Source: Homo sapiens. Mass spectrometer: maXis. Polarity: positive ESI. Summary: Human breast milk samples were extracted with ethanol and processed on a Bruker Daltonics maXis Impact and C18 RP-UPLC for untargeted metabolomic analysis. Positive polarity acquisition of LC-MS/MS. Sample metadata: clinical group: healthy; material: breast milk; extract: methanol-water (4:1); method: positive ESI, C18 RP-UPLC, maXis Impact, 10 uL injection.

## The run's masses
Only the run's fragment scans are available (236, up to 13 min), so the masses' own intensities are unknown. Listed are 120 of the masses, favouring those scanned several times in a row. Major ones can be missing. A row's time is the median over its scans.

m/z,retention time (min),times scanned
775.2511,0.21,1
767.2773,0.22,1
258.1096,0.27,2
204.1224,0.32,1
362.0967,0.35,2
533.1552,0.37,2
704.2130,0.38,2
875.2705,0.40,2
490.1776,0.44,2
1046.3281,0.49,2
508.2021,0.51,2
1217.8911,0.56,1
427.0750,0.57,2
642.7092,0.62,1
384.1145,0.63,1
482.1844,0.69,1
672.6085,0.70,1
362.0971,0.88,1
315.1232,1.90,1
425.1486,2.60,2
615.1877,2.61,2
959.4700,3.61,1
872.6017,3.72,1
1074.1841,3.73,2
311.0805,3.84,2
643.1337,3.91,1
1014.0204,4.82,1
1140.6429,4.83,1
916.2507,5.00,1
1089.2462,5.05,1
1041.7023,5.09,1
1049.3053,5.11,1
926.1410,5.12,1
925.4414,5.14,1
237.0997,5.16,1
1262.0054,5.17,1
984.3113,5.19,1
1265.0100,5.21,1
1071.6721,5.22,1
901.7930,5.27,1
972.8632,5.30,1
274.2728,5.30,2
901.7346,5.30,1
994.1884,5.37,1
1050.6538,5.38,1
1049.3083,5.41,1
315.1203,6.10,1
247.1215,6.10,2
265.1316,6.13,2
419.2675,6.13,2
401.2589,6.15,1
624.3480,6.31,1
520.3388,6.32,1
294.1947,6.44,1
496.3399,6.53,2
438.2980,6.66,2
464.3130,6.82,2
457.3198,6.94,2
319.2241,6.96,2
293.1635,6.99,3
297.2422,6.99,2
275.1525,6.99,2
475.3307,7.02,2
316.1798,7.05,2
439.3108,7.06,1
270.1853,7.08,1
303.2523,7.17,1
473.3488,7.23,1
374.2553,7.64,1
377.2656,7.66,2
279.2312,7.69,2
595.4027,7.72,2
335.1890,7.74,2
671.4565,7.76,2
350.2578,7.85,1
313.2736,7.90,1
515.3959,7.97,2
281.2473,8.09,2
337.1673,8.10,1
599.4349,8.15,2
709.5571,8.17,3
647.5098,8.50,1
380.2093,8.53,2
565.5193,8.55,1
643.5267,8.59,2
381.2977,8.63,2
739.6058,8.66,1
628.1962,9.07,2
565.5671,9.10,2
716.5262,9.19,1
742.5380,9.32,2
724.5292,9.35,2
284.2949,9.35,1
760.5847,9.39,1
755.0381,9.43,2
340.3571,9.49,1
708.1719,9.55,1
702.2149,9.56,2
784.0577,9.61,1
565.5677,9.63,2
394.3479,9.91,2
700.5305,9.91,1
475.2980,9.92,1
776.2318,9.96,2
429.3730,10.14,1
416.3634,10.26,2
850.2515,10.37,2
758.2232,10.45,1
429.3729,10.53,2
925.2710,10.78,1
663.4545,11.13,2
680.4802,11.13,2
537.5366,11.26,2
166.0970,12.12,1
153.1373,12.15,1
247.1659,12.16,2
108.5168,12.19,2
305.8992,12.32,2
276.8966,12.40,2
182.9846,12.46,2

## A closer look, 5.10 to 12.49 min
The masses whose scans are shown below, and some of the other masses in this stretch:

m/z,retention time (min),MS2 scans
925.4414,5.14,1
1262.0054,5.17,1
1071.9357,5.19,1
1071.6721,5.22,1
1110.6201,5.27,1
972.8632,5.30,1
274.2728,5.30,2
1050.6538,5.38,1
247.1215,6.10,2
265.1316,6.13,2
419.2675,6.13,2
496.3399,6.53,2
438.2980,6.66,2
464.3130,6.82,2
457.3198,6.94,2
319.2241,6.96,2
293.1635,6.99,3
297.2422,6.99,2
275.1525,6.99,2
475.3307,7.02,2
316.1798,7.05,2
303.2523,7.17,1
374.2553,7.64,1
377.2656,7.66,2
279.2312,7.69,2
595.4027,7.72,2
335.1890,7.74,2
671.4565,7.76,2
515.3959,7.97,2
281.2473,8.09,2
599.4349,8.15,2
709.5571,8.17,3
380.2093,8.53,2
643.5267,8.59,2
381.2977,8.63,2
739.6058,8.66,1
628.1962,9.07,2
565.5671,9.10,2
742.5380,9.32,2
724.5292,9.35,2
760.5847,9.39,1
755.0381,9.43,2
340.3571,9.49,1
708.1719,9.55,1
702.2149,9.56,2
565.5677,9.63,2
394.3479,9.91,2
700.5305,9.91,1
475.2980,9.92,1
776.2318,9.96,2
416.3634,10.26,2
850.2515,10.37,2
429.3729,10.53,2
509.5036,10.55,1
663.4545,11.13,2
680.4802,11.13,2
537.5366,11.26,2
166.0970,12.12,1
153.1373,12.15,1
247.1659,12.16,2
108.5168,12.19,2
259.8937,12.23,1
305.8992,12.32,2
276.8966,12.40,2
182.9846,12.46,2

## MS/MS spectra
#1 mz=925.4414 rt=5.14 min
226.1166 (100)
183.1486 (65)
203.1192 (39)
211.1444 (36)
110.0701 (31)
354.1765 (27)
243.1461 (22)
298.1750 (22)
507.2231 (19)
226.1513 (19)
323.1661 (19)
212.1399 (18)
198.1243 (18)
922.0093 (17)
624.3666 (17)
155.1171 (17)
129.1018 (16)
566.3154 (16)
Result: No annotation.

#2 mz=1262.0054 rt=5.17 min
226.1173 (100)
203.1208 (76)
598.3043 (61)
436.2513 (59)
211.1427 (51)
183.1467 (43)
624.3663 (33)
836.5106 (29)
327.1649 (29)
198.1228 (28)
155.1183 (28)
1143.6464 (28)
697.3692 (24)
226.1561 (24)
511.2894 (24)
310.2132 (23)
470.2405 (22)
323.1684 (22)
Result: By mass alone: 155.1183 C8H15N2O+.

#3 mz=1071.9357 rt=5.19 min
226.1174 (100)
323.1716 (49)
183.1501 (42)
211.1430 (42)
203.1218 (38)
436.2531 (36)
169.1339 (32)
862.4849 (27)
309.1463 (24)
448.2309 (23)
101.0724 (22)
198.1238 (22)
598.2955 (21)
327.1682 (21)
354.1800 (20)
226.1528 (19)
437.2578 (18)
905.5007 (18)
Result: By mass alone: 169.1339 C9H17N2O+.

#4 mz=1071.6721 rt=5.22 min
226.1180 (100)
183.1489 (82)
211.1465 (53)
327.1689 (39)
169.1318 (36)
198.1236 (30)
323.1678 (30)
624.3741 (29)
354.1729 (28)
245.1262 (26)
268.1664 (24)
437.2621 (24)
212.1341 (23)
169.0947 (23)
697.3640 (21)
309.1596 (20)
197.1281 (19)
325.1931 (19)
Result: No confident match or formula.

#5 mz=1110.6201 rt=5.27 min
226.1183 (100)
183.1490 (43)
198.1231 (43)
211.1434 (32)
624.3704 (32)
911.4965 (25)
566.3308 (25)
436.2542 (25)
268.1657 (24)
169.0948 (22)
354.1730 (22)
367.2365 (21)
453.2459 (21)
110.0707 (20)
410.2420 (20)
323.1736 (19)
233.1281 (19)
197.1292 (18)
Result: By mass alone: 110.0707 C5H8N3+. Often a marker: 110.0707 (histidine immonium); isomers are possible.

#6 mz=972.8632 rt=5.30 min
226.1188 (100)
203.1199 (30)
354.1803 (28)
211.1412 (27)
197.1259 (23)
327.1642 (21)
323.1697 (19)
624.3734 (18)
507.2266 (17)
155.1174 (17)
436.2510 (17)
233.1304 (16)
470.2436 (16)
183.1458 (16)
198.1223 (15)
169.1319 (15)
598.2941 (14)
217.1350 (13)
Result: No annotation.

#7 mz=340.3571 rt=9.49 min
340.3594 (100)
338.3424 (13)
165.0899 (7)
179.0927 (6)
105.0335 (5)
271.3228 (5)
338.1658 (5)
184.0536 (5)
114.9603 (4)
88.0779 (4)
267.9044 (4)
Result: Best ion formula, uncertain: C22H46NO+.

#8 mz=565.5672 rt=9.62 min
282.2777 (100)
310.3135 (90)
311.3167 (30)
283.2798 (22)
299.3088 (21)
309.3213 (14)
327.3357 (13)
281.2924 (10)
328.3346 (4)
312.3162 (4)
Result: Best ion formula, uncertain: C36H73N2O2+. The call may need more than this one scan.

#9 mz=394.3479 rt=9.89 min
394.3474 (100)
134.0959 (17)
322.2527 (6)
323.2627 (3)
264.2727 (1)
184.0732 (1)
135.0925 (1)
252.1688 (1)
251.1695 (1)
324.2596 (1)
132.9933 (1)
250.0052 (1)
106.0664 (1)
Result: [M+H]+ of C28H43N; probably DODPA, CC(C)(C)CC(C)(C)c1ccc(Nc2ccc(C(C)(C)CC(C)(C)C)cc2)cc1 or a near isomer. This scan alone may not settle the call. Confidence 0.76.
Structure candidates for C28H43N [M+H]+, most likely first: DODPA, CC(C)(C)CC(C)(C)c1ccc(Nc2ccc(C(C)(C)CC(C)(C)C)cc2)cc1, p=0.43; CCCCCC(C)(C)c1ccc(Nc2ccc(C(C)(C)CCCCC)cc2)cc1, p=0.12; CCC(C)(C)C(C)(C)c1ccc(Nc2ccc(C(C)(C)C(C)(C)CC)cc2)cc1, p=0.04; CCCC(C)C(C)(C)c1ccc(Nc2ccc(C(C)(C)C(C)CCC)cc2)cc1, p=0.03; other, p=0.38
Assigned peaks: m/z 394.3474 C28H44N+ precursor; m/z 322.2527 C23H32N+ (loss of C5H12); m/z 134.0959 C9H12N+

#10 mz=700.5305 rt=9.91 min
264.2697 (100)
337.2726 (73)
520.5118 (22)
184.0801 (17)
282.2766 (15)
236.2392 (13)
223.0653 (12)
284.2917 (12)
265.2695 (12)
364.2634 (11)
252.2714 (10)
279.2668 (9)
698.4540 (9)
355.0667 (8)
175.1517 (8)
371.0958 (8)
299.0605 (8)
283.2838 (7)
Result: Best ion formula, uncertain: C39H75NO7P+. Confidence 0.77.
Assigned peaks: m/z 364.2634 C25H34NO+; m/z 337.2726 C21H37O3+; m/z 279.2668 C19H35O+; m/z 264.2697 C18H34N+

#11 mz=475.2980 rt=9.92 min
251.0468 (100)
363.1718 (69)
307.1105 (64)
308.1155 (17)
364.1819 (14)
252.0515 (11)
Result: Likely formula C28H43O4P ([M+H]+, ion C28H44O4P+). Confidence 0.90.
Assigned peaks: m/z 363.1718 C20H28O4P+; m/z 307.1105 C16H20O4P+; m/z 251.0468 C12H12O4P+

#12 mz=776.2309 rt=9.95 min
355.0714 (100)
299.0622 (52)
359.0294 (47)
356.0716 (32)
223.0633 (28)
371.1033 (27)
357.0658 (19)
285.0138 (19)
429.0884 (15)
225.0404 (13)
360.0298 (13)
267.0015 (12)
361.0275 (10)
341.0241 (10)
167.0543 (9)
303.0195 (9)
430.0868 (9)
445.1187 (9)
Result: Likely siloxane background ion. Confidence 0.95.

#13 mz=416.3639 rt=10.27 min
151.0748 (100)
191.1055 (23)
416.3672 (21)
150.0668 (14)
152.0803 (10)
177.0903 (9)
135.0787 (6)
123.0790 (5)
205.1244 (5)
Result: Formula candidates: C26H46N3O+ 0.46.

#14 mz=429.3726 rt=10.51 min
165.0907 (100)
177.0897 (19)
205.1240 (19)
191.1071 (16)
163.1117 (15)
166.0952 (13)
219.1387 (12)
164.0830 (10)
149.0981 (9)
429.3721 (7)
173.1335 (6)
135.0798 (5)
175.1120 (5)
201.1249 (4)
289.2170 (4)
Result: Likely formula C29H48O2 ([M+H]+, ion C29H49O2+). Confidence 0.73. Class: Prenol lipids.
Assigned peaks: m/z 429.3721 C29H49O2+ precursor; m/z 289.2170 C19H29O2+; m/z 219.1387 C14H19O2+; m/z 191.1071 C12H15O2+; m/z 175.1120 C12H15O+; m/z 165.0907 C10H13O2+; m/z 164.0830 C10H12O2+•; m/z 163.1117 C11H15O+; m/z 135.0798 C9H11O+

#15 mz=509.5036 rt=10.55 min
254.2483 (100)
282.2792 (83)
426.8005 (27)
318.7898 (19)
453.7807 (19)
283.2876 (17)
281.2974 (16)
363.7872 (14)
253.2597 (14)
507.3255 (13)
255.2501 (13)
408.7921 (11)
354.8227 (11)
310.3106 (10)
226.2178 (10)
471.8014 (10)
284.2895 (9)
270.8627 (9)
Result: Best ion formula, uncertain: C32H65N2O2+. This scan alone may not settle the call. Confidence 0.77.
Assigned peaks: m/z 310.3106 C20H40NO+; m/z 282.2792 C18H36NO+; m/z 254.2483 C16H32NO+

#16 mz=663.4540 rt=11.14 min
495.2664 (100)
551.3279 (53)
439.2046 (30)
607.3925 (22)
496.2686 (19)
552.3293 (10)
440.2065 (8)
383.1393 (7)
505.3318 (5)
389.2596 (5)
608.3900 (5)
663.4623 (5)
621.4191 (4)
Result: [M+H]+ of C42H63O4P, probably Tris(2,4-di-tert-butylphenyl)phosphate, CC(C)(C)c1ccc(OP(=O)(Oc2ccc(C(C)(C)C)cc2C(C)(C)C)Oc2ccc(C(C)(C)C)cc2C(C)(C)C)c(C(C)(C)C)c1. Confidence 0.82.
Structure candidates for C42H63O4P [M+H]+, most likely first: Tris(2,4-di-tert-butylphenyl)phosphate, CC(C)(C)c1ccc(OP(=O)(Oc2ccc(C(C)(C)C)cc2C(C)(C)C)Oc2ccc(C(C)(C)C)cc2C(C)(C)C)c(C(C)(C)C)c1, p=0.82; other, p=0.18
Assigned peaks: m/z 607.3925 C38H56O4P+ (loss of C4H8); m/z 551.3279 C34H48O4P+; m/z 495.2664 C30H40O4P+; m/z 439.2046 C26H32O4P+; m/z 383.1393 C22H24O4P+

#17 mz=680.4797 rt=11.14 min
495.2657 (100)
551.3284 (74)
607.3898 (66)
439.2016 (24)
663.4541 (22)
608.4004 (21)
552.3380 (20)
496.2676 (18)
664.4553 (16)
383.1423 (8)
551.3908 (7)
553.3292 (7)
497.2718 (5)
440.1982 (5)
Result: Comes out with scan 16, and together they fit one molecule, C42H63O4P, as [M+H]+ there and [M+NH4]+ here. [M+NH4]+ of C42H63O4P, probably Tris(2,4-di-tert-butylphenyl)phosphate, CC(C)(C)c1ccc(OP(=O)(Oc2ccc(C(C)(C)C)cc2C(C)(C)C)Oc2ccc(C(C)(C)C)cc2C(C)(C)C)c(C(C)(C)C)c1. Confidence 0.80.
Structure candidates for C42H63O4P [M+NH4]+, most likely first: Tris(2,4-di-tert-butylphenyl)phosphate, CC(C)(C)c1ccc(OP(=O)(Oc2ccc(C(C)(C)C)cc2C(C)(C)C)Oc2ccc(C(C)(C)C)cc2C(C)(C)C)c(C(C)(C)C)c1, p=0.80; other, p=0.20
Assigned peaks: m/z 663.4541 C42H64O4P+ (loss of NH3); m/z 608.4004 C38H57O4P+•; m/z 607.3898 C38H56O4P+ (loss of C4H11N); m/z 552.3380 C34H49O4P+•; m/z 551.3284 C34H48O4P+; m/z 495.2657 C30H40O4P+; m/z 440.1982 C25H31NO4P+; m/z 439.2016 C26H32O4P+; m/z 383.1423 C22H24O4P+

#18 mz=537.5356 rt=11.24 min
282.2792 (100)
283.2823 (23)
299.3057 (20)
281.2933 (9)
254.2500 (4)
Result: [M+H]+ of C34H68N2O2; a weak lead is N-[2-(hexadecanoylamino)ethyl]hexadecanamide, CCCCCCCCCCCCCCCC(=O)NCCNC(=O)CCCCCCCCCCCCCCC or something close to it. This scan alone may not settle the call. Confidence 0.70.
Assigned peaks: m/z 299.3057 C18H39N2O+; m/z 282.2792 C18H36NO+

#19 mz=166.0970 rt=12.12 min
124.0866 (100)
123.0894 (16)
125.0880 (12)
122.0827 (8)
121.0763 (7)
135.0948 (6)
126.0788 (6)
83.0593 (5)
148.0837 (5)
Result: Likely formula C8H11N3O ([M+H]+, ion C8H12N3O+). This scan alone may not settle the call. Confidence 0.88.
Structure candidates for C8H11N3O [M+H]+, most likely first: CC(=O)Nc1nc(N)ccc1C (in silico), p=0.05; CC(=O)Nc1ccc(C)c(N)n1 (in silico), p=0.04; CC(=O)Nc1cc(C)cc(N)n1 (in silico), p=0.03; other, p=0.88
Assigned peaks: m/z 124.0866 C6H10N3+ (loss of C2H2O); m/z 121.0763 C7H9N2+ (loss of CH3NO)

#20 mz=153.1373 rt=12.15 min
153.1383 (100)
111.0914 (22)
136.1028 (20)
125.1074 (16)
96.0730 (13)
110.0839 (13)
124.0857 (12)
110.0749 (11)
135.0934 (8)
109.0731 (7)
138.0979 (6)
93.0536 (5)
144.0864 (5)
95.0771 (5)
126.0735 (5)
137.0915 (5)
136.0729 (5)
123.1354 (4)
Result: Precursor loses C3H6 to 111.0914. By mass alone: 125.1074 C7H13N2+, 111.0914 C6H11N2+.

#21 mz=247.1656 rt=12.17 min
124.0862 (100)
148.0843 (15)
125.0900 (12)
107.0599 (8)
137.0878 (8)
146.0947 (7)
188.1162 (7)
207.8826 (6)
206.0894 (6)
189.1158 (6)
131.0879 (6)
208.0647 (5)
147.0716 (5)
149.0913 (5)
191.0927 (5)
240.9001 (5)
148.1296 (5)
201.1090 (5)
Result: Best ion formula, uncertain: C11H23N2O4+. Much of the strong signal is not assigned to this ion.

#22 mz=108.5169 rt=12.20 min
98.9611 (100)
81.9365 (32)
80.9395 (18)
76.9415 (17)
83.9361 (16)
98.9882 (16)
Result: Likely inorganic or metal-containing ion. Confidence 0.80.

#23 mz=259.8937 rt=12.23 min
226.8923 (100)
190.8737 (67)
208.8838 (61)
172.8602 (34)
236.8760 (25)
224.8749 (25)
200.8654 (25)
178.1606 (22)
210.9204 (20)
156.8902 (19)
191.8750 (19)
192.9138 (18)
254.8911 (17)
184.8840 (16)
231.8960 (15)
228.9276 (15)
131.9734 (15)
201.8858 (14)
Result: Likely inorganic or metal-containing ion. Confidence 0.65.

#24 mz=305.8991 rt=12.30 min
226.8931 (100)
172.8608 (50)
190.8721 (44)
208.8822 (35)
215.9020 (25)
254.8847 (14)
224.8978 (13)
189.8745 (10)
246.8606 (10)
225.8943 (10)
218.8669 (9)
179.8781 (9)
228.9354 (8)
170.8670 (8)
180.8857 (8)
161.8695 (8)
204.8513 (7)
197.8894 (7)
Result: Likely inorganic or metal-containing ion. Confidence 0.80.

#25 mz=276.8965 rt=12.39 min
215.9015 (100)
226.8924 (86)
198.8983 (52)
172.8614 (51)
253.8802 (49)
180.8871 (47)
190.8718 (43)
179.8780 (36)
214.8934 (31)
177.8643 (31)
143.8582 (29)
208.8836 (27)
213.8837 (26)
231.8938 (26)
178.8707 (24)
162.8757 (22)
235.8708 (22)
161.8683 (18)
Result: Likely inorganic or metal-containing ion. Confidence 0.80.

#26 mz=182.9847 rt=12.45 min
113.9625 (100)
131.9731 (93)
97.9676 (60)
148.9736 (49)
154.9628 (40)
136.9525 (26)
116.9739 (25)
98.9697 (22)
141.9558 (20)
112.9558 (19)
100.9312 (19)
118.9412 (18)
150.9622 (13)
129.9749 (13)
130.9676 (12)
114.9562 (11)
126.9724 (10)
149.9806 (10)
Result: Likely inorganic or metal-containing ion. Confidence 0.80.

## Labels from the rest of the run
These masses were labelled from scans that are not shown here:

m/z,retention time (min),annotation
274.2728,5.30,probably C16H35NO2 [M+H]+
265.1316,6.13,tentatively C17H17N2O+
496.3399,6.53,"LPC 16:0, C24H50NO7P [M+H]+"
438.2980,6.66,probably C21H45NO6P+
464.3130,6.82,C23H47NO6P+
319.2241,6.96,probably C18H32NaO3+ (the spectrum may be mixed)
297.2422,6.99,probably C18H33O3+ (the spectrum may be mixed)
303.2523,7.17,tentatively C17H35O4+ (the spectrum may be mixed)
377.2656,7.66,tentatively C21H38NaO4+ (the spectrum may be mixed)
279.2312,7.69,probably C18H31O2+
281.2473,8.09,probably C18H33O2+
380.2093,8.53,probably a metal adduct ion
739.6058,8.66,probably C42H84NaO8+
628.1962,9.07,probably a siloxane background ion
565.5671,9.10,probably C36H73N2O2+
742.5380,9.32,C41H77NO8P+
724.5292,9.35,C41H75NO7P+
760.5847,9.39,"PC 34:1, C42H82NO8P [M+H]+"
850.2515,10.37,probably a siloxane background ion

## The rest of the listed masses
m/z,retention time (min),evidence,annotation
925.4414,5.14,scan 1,unknown
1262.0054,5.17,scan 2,unknown
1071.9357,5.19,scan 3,unknown
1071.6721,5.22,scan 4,unknown
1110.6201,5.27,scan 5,unknown
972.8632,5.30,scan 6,unknown
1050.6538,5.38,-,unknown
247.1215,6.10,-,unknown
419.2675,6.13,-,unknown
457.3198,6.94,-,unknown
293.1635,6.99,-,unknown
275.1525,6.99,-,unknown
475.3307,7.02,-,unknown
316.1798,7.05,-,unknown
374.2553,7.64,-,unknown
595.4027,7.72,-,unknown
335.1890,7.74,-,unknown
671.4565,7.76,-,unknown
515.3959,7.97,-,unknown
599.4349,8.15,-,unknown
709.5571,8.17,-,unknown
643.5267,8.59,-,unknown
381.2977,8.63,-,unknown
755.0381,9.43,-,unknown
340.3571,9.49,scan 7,tentatively C22H46NO+
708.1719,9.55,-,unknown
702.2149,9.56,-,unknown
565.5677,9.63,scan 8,tentatively C36H73N2O2+
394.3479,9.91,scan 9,"likely DODPA or an isomer, C28H43N [M+H]+, usually a lab contaminant"
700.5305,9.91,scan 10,tentatively C39H75NO7P+
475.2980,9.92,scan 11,probably C28H43O4P [M+H]+
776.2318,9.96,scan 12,probably a siloxane background ion
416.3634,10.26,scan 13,unknown
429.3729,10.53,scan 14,probably C29H48O2 [M+H]+
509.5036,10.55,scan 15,tentatively C32H65N2O2+
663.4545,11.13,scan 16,"likely Tris(2,4-di-tert-butylphenyl)phosphate, C42H63O4P [M+H]+, usually a lab contaminant"
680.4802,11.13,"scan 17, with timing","probably [M+NH4]+ of the molecule that gives 663.4545 (likely Tris(2,4-di-tert-butylphenyl)phosphate), usually a lab contaminant"
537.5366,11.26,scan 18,"tentatively N-[2-(hexadecanoylamino)ethyl]hexadecanamide or an isomer, C34H68N2O2 [M+H]+, usually a lab contaminant"
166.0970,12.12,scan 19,probably C8H11N3O [M+H]+
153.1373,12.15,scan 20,unknown
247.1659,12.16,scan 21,tentatively C11H23N2O4+ (the spectrum may be mixed)
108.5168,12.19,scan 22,probably an inorganic or metal-containing ion
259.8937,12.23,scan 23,probably an inorganic or metal-containing ion
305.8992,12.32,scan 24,probably an inorganic or metal-containing ion
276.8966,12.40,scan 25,probably an inorganic or metal-containing ion
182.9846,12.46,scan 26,probably an inorganic or metal-containing ion

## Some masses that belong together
- At 11.13 min, 2 masses probably come from one molecule, likely Tris(2,4-di-tert-butylphenyl)phosphate (C42H63O4P), usually a lab contaminant: 663.4545 [M+H]+ and 680.4802 [M+NH4]+.